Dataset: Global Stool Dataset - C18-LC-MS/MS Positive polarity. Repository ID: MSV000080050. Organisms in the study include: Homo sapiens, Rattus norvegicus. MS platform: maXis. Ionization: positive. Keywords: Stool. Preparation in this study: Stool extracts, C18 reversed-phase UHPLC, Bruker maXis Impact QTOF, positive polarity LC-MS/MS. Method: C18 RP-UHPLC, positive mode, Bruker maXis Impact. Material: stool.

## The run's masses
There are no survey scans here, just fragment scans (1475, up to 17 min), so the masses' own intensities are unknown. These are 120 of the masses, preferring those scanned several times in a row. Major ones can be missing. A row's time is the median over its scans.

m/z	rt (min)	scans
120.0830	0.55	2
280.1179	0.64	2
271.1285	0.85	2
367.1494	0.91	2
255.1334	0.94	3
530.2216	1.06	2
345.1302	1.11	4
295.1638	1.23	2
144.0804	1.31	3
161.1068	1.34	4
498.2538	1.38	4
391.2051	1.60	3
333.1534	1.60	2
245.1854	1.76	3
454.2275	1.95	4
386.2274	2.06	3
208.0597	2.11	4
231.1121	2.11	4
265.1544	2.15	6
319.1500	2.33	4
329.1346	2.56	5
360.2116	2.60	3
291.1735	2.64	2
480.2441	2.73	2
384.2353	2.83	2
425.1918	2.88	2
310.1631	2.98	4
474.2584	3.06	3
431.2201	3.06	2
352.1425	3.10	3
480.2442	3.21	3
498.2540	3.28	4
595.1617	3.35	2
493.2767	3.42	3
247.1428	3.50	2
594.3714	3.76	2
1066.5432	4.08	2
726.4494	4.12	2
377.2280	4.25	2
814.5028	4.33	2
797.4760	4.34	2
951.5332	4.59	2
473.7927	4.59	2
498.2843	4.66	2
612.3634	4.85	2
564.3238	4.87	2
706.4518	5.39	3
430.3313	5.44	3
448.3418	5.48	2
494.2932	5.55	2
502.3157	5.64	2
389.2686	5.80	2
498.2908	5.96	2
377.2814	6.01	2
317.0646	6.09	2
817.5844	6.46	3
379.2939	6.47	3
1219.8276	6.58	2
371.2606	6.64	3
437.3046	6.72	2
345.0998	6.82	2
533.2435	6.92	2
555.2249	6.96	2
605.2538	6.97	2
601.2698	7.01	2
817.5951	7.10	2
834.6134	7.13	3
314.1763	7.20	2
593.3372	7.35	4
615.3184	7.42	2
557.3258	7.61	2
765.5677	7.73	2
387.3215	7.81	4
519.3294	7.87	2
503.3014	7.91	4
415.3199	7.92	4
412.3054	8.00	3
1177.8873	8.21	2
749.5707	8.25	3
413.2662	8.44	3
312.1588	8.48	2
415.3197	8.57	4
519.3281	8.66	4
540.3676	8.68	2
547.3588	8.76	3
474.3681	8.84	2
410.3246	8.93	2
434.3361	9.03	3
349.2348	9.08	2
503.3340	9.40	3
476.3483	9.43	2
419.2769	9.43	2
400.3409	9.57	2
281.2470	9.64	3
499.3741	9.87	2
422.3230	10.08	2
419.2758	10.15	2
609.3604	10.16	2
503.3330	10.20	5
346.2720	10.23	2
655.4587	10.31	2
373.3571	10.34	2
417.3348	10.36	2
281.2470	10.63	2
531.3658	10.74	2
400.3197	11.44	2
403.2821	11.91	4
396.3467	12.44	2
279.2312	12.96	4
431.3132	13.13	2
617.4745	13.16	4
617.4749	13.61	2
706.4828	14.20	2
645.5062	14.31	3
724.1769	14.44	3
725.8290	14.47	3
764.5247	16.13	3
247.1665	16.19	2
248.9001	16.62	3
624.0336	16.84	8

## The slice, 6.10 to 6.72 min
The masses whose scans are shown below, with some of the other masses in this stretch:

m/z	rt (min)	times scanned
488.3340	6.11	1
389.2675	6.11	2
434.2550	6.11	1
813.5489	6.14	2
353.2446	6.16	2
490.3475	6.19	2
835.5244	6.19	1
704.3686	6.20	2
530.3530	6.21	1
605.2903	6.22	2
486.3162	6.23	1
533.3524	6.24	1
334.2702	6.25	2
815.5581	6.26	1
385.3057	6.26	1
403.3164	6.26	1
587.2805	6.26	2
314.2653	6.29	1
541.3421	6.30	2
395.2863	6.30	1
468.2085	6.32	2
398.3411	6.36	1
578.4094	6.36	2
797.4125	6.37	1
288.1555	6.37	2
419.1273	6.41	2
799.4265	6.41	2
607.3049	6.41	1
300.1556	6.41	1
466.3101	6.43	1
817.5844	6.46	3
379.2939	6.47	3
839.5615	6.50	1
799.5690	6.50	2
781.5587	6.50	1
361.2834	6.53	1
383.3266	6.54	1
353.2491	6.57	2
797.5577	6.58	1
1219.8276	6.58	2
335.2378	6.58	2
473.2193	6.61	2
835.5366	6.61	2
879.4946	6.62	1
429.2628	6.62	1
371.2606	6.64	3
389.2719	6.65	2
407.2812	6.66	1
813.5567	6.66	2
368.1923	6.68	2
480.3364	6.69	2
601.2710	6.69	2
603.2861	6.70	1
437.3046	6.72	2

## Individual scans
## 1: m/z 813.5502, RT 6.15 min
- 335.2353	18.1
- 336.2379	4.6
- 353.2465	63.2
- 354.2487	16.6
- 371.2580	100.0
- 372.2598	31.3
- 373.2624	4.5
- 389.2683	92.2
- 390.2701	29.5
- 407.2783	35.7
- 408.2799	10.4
Fragments: 407.2783 C24H39O5+, 389.2683 C24H37O4+, 371.2580 C24H35O3+, 353.2465 C24H33O2+. Composition C48H77O10+; not identified further. Class: Steroids and steroid derivatives.

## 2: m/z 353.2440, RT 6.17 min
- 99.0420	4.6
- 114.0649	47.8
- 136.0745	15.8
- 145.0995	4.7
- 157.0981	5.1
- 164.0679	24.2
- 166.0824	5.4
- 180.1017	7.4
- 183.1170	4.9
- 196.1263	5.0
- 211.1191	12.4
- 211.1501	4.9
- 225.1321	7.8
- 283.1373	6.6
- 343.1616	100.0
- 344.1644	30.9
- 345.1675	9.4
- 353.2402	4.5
Best ion formula, uncertain: C24H33O2+. May be an in-source fragment. Some main peaks are unassigned, so the spectrum may be mixed.

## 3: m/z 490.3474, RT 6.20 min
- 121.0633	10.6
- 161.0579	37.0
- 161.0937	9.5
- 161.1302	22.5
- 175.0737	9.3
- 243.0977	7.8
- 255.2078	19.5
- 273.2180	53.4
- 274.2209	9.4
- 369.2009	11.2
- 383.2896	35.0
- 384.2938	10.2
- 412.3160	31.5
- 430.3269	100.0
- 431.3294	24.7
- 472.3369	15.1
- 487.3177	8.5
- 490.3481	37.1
Mass differences fit H2O to 472.3369, C2H4O2 to 430.3269. Best ion formula, uncertain: C29H48NO5+. This scan alone may not settle the call.

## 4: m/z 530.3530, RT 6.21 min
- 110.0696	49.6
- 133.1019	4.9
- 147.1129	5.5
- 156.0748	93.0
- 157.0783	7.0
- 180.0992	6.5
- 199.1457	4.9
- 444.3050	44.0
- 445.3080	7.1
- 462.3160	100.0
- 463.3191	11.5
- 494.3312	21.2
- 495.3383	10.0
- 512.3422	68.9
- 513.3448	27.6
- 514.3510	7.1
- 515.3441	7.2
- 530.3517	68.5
Mass differences fit H2O to 512.3422, 2 H2O to 494.3312. Best ion formula, uncertain: C30H48N3O5+. This scan alone may not settle the call.
Possible structures for C30H47N3O5 [M+H]+ (probability): His-CDCA, CC(CCC(=O)NC(Cc1cnc[nH]1)C(=O)O)C1CCC2C3C(O)CC4CC(O)CCC4(C)C3CCC12C, p=0.08; His-DCA, CC(CCC(=O)NC(Cc1cnc[nH]1)C(=O)O)C1CCC2C3CCC4CC(O)CCC4(C)C3CC(O)C12C, p=0.05; other, p=0.87

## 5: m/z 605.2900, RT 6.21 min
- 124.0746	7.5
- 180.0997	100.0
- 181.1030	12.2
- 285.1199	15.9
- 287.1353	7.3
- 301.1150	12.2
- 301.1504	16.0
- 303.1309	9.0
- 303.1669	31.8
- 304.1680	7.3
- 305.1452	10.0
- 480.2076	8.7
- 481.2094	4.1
Assigned ions: 480.2076 C26H30N3O6+, 305.1452 C11H21N4O6+, 301.1504 C12H21N4O5+. C33H41N4O7+; most likely C33H40N4O7 as [M+H]+. No structure assigned. Class: Tetrapyrroles and derivatives.

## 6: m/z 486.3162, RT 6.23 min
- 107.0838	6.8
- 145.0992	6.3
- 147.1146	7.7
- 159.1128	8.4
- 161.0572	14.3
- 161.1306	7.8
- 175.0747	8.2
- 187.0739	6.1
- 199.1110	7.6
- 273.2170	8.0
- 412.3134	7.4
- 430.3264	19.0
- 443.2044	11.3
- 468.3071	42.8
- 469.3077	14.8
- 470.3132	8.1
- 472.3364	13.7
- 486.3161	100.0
Mass differences fit H2O to 468.3071, C2H2O3 to 412.3134. Best ion formula, uncertain: C29H44NO5+. This scan alone may not settle the call.

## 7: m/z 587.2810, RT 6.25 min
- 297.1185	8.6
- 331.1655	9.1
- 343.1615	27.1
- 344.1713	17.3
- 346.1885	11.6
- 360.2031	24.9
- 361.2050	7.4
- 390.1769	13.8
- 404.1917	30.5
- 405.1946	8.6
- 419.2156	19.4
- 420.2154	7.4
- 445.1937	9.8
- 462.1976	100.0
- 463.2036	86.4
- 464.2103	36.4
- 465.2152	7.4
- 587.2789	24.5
Assigned ions: 464.2103 C27H30NO6+, 463.2036 C30H27N2O3+, 462.1976 C26H28N3O5+, 445.1937 C30H25N2O2+, 346.1885 C22H24N3O+, 297.1185 C12H17N4O5+. C33H39N4O6+; most likely C33H38N4O6 as [M+H]+. No structure assigned. Class: Tetrapyrroles and derivatives.
Possible structures for C33H38N4O6 [M+H]+ (probability): C=CC1=C(C)C(=O)NC1=CC1=NC(=Cc2[nH]c(CC3NC(=O)C(CC)=C3C)c(C)c2CCC(=O)O)C(CCC(=O)O)=C1C (in silico), p=0.12; other, p=0.88

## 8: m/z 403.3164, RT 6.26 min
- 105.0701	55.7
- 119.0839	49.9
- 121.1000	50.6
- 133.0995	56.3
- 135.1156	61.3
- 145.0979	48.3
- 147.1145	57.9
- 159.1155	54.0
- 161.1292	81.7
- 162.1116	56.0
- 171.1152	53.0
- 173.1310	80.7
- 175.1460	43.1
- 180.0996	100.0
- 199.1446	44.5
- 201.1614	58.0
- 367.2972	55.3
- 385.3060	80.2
Mass differences fit H2O to 385.3060, 2 H2O to 367.2972. Candidate ion formulas, none certain: C21H43N2O5+ 0.89. Top candidate: [M+H]+ of C21H42N2O5. If C21H43N2O5+: fragments: 385.3060 C21H41N2O4+, 173.1310 C13H17+, 162.1116 C7H16NO3+, 161.1292 C7H17N2O2+, 135.1156 C10H15+, 133.0995 C10H13+.

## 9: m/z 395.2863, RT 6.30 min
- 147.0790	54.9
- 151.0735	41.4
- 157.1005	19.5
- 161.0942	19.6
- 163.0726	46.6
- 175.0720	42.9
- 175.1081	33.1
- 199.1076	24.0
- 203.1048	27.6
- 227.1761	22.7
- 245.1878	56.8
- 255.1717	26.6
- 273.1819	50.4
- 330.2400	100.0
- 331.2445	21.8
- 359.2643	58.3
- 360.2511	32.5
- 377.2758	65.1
Mass differences fit H2O to 377.2758, H2O + NH3 to 360.2511, 2 H2O to 359.2643.

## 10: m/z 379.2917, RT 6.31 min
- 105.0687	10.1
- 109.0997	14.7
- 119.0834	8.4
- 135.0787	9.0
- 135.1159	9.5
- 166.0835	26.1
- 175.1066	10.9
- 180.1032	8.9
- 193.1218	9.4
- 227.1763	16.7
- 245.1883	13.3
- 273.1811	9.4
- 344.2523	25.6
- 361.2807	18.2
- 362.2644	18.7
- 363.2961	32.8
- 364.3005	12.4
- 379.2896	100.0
Mass differences fit NH3 to 362.2644, H2O to 361.2807, H2O + NH3 to 344.2523.

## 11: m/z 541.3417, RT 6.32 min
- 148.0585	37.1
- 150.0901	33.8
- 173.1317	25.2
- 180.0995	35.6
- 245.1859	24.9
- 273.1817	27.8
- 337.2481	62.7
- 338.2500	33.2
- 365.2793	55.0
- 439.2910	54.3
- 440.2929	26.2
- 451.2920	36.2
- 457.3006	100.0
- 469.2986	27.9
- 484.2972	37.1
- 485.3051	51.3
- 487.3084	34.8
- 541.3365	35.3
Mass differences fit 3 H2O to 487.3084. Candidate ion formulas, none certain: C35H45N2O3+ 0.16.

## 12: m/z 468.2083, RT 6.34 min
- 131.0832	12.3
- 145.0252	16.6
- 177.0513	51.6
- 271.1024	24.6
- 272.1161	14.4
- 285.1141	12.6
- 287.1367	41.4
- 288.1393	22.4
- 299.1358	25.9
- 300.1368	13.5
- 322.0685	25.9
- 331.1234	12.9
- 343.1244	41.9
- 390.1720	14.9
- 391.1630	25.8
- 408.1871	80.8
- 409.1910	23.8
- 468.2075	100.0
Mass differences fit C2H4O2 to 408.1871. Best ion formula, uncertain: C25H30N3O6+. This scan alone may not settle the call.

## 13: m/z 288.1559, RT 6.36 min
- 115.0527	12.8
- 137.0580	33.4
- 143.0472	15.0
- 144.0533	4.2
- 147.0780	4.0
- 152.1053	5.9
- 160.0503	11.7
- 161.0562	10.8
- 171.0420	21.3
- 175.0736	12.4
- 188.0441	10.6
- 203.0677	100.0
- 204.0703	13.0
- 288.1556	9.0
Fragments: 203.0677 C12H11O3+, 175.0736 C11H11O2+, 171.0420 C11H7O2+, 143.0472 C10H7O+, 137.0580 C8H9O2+, 115.0527 C9H7+. Composition C17H22NO3+; not identified further. Class: Phenols.

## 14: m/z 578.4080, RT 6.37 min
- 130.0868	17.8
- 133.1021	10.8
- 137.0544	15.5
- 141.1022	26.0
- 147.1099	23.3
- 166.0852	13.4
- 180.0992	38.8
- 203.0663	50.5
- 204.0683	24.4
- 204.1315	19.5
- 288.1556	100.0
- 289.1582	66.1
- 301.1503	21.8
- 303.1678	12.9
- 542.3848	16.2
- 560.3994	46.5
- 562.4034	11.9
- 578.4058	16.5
Mass differences fit H2O to 560.3994, 2 H2O to 542.3848.

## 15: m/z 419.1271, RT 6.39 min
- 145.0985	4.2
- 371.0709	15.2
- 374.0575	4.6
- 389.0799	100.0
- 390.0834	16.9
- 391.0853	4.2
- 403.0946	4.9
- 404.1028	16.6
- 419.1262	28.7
Candidate ion formulas, none certain: C20H23N2O6S+ 0.11.

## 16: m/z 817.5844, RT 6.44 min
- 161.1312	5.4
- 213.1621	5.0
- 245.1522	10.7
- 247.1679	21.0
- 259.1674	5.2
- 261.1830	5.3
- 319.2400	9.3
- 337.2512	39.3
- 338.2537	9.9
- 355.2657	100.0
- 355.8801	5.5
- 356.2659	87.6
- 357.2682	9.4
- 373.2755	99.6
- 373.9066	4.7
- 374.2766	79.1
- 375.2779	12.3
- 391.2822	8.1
Assigned ions: 373.2755 C24H37O3+, 355.2657 C24H35O2+, 337.2512 C24H33O+, 247.1679 C16H23O2+. Composition C48H81O10+; not identified further.

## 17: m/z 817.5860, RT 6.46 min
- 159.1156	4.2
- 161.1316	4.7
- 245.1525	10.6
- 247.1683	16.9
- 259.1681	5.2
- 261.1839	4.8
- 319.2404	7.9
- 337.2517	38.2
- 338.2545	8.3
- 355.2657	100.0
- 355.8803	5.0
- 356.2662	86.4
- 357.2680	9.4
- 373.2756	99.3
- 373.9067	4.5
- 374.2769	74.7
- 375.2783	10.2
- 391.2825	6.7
Fragment formulas: 373.2756 C24H37O3+, 355.2657 C24H35O2+, 337.2517 C24H33O+, 319.2404 C24H31+, 247.1683 C16H23O2+, 245.1525 C16H21O2+. Composition C48H81O10+; not identified further. Class: Steroids and steroid derivatives.

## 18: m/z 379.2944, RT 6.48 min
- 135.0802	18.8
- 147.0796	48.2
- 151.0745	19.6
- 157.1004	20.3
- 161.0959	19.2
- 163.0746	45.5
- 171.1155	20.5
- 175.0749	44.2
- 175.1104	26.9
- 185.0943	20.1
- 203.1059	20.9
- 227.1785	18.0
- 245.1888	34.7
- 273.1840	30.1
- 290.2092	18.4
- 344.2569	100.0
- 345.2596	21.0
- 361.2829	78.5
Peaks explained: 361.2829 C22H37N2O2+, 344.2569 C22H34NO2+. Best ion formula, uncertain: C22H39N2O3+.

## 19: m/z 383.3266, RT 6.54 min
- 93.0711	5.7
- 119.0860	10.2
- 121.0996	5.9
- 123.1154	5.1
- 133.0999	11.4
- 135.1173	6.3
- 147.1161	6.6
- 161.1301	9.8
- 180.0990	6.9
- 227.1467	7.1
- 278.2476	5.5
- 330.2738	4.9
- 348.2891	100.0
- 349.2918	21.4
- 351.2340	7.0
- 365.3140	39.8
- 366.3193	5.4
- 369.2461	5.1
Fragment formulas: 365.3140 C22H41N2O2+, 348.2891 C22H38NO2+, 133.0999 C10H13+. C22H43N2O3+; most likely C22H42N2O3 as [M+H]+. No structure assigned.

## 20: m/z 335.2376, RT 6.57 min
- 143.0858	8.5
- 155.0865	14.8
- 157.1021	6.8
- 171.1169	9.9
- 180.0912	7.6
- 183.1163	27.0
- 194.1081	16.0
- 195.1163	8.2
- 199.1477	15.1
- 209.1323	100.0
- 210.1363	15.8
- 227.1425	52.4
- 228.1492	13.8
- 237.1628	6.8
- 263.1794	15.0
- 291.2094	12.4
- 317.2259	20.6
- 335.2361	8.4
Fragments: 227.1425 C16H19O+, 209.1323 C16H17+. Composition C24H31O+; not identified further.

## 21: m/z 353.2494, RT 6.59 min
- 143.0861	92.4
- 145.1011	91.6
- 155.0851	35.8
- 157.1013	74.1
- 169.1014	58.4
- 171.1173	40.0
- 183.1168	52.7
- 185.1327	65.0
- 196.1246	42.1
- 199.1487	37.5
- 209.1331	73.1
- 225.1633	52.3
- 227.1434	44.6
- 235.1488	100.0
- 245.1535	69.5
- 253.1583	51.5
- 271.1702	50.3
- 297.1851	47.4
Fragments: 235.1488 C18H19+, 145.1011 C11H13+, 143.0861 C11H11+. Composition C24H33O2+; not identified further. Class: Steroids and steroid derivatives.

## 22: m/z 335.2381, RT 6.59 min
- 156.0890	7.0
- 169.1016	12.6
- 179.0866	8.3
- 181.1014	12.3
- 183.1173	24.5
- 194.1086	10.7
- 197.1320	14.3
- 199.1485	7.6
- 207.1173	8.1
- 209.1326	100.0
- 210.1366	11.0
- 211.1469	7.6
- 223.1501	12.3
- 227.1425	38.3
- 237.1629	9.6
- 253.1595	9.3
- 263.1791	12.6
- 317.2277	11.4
Assigned ions: 227.1425 C16H19O+, 209.1326 C16H17+, 183.1173 C14H15+. Composition C24H31O+; not identified further.

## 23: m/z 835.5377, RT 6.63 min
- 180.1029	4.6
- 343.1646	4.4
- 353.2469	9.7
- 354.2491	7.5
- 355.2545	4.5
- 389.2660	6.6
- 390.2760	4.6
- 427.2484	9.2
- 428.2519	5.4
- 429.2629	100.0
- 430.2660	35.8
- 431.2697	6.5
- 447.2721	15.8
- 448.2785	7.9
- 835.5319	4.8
Composition C48H76NaO10+; not identified further. Class: Steroids and steroid derivatives.

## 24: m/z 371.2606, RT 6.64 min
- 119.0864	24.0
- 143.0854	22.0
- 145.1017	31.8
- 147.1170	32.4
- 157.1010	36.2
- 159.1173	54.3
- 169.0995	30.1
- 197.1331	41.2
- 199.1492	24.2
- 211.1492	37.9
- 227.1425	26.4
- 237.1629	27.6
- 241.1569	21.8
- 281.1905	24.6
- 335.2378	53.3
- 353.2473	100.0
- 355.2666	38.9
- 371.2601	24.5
Assigned product ions: 353.2473 C24H33O2+, 335.2378 C24H31O+, 211.1492 C16H19+, 197.1331 C15H17+, 159.1173 C12H15+, 157.1010 C12H13+. Composition C24H35O3+; not identified further. May be an in-source fragment.

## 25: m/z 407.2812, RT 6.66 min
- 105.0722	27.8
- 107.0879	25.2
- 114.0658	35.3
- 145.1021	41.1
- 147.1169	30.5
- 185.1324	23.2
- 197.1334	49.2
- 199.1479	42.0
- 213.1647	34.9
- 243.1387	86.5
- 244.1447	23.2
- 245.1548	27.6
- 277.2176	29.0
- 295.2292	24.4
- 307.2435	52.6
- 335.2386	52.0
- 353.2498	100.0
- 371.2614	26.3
Assigned product ions: 353.2498 C24H33O2+, 335.2386 C24H31O+, 307.2435 C23H31+. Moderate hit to 3-alpha-7-beta-12-keto, CC(CCC(=O)O)C1CCC2C3C(O)CC4CC(O)CCC4(C)C3CC(=O)C12C; C24H38O5 as [M+H]+. The formula is firmer than the structure. Compound class: Steroids and steroid derivatives.

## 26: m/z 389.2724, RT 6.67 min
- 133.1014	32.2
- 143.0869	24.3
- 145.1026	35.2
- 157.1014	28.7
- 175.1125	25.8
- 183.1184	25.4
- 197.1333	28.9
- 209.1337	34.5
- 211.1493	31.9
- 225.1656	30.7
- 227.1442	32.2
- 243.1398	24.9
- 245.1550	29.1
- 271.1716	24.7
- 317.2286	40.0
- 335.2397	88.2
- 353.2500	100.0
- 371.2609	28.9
Fragment formulas: 353.2500 C24H33O2+, 335.2397 C24H31O+. Composition C24H37O4+; not identified further. Class: Steroids and steroid derivatives.

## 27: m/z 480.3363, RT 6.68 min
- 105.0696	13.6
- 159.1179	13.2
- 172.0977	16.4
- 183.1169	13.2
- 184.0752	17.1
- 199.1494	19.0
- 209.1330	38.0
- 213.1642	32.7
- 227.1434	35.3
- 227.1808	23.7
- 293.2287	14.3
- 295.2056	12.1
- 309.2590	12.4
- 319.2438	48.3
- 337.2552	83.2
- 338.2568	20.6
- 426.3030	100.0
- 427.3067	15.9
Fragment formulas: 426.3030 C27H40NO3+, 227.1808 C17H23+, 227.1434 C16H19O+, 213.1642 C16H21+, 209.1330 C16H17+, 199.1494 C15H19+. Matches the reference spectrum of Ala-CA. Formula C27H45NO6, ion [M+H]+, structure CC(NC(=O)CCC(C)C1CCC2C3C(O)CC4CC(O)CCC4(C)C3CC(O)C12C)C(=O)O.

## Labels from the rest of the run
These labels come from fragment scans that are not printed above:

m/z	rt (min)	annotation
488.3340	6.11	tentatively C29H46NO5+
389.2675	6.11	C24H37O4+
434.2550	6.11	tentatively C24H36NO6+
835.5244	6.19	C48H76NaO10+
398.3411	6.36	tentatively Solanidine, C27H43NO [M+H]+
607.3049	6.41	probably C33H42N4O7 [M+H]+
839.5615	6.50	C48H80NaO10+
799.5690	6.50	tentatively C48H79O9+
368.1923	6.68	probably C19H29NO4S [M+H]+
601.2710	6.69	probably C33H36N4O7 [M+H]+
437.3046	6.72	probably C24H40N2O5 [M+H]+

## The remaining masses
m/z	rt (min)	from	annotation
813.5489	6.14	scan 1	C48H77O10+
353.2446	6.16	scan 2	tentatively C24H33O2+ (the spectrum may be mixed)
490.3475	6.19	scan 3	tentatively C29H48NO5+
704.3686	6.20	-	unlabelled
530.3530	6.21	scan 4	tentatively C30H48N3O5+
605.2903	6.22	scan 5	probably C33H40N4O7 [M+H]+
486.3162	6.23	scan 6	tentatively C29H44NO5+
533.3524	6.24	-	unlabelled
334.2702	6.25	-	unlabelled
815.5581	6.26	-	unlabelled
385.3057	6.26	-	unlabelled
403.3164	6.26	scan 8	unlabelled
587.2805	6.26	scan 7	probably C33H38N4O6 [M+H]+
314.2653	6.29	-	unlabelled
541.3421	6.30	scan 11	unlabelled
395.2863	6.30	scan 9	unlabelled
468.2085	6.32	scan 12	tentatively C25H30N3O6+
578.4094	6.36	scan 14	unlabelled
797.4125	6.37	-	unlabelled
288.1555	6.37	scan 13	C17H22NO3+
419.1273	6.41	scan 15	unlabelled
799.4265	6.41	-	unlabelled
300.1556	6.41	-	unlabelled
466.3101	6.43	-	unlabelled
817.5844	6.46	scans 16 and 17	C48H81O10+
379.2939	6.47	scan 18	tentatively C22H39N2O3+
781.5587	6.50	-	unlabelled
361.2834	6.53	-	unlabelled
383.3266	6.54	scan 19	probably C22H42N2O3 [M+H]+
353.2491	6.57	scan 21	C24H33O2+
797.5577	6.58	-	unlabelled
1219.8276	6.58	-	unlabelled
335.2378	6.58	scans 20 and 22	C24H31O+
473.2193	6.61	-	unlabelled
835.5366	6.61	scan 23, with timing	probably [2M+Na]+ of the molecule that gives 407.2812 (tentatively 3-alpha-7-beta-12-keto or an isomer)
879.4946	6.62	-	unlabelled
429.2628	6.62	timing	probably [M+Na]+ of the molecule that gives 407.2812 (tentatively 3-alpha-7-beta-12-keto or an isomer)
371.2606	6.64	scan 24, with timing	probably [M+H-2H2O]+ of the molecule that gives 407.2812 (tentatively 3-alpha-7-beta-12-keto or an isomer)
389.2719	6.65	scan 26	C24H37O4+
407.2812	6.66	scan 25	tentatively 3-alpha-7-beta-12-keto or an isomer, C24H38O5 [M+H]+
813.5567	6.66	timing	probably [2M+H]+ of the molecule that gives 407.2812 (tentatively 3-alpha-7-beta-12-keto or an isomer)
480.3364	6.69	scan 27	putatively Ala-CA, C27H45NO6 [M+H]+
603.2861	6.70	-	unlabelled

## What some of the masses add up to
- At 6.66 min, 5 masses probably come from one molecule, tentatively 3-alpha-7-beta-12-keto or an isomer (C24H38O5): 407.2812 [M+H]+, 429.2628 [M+Na]+, 371.2606 [M+H-2H2O]+, 813.5567 [2M+H]+ and 835.5366 [2M+Na]+.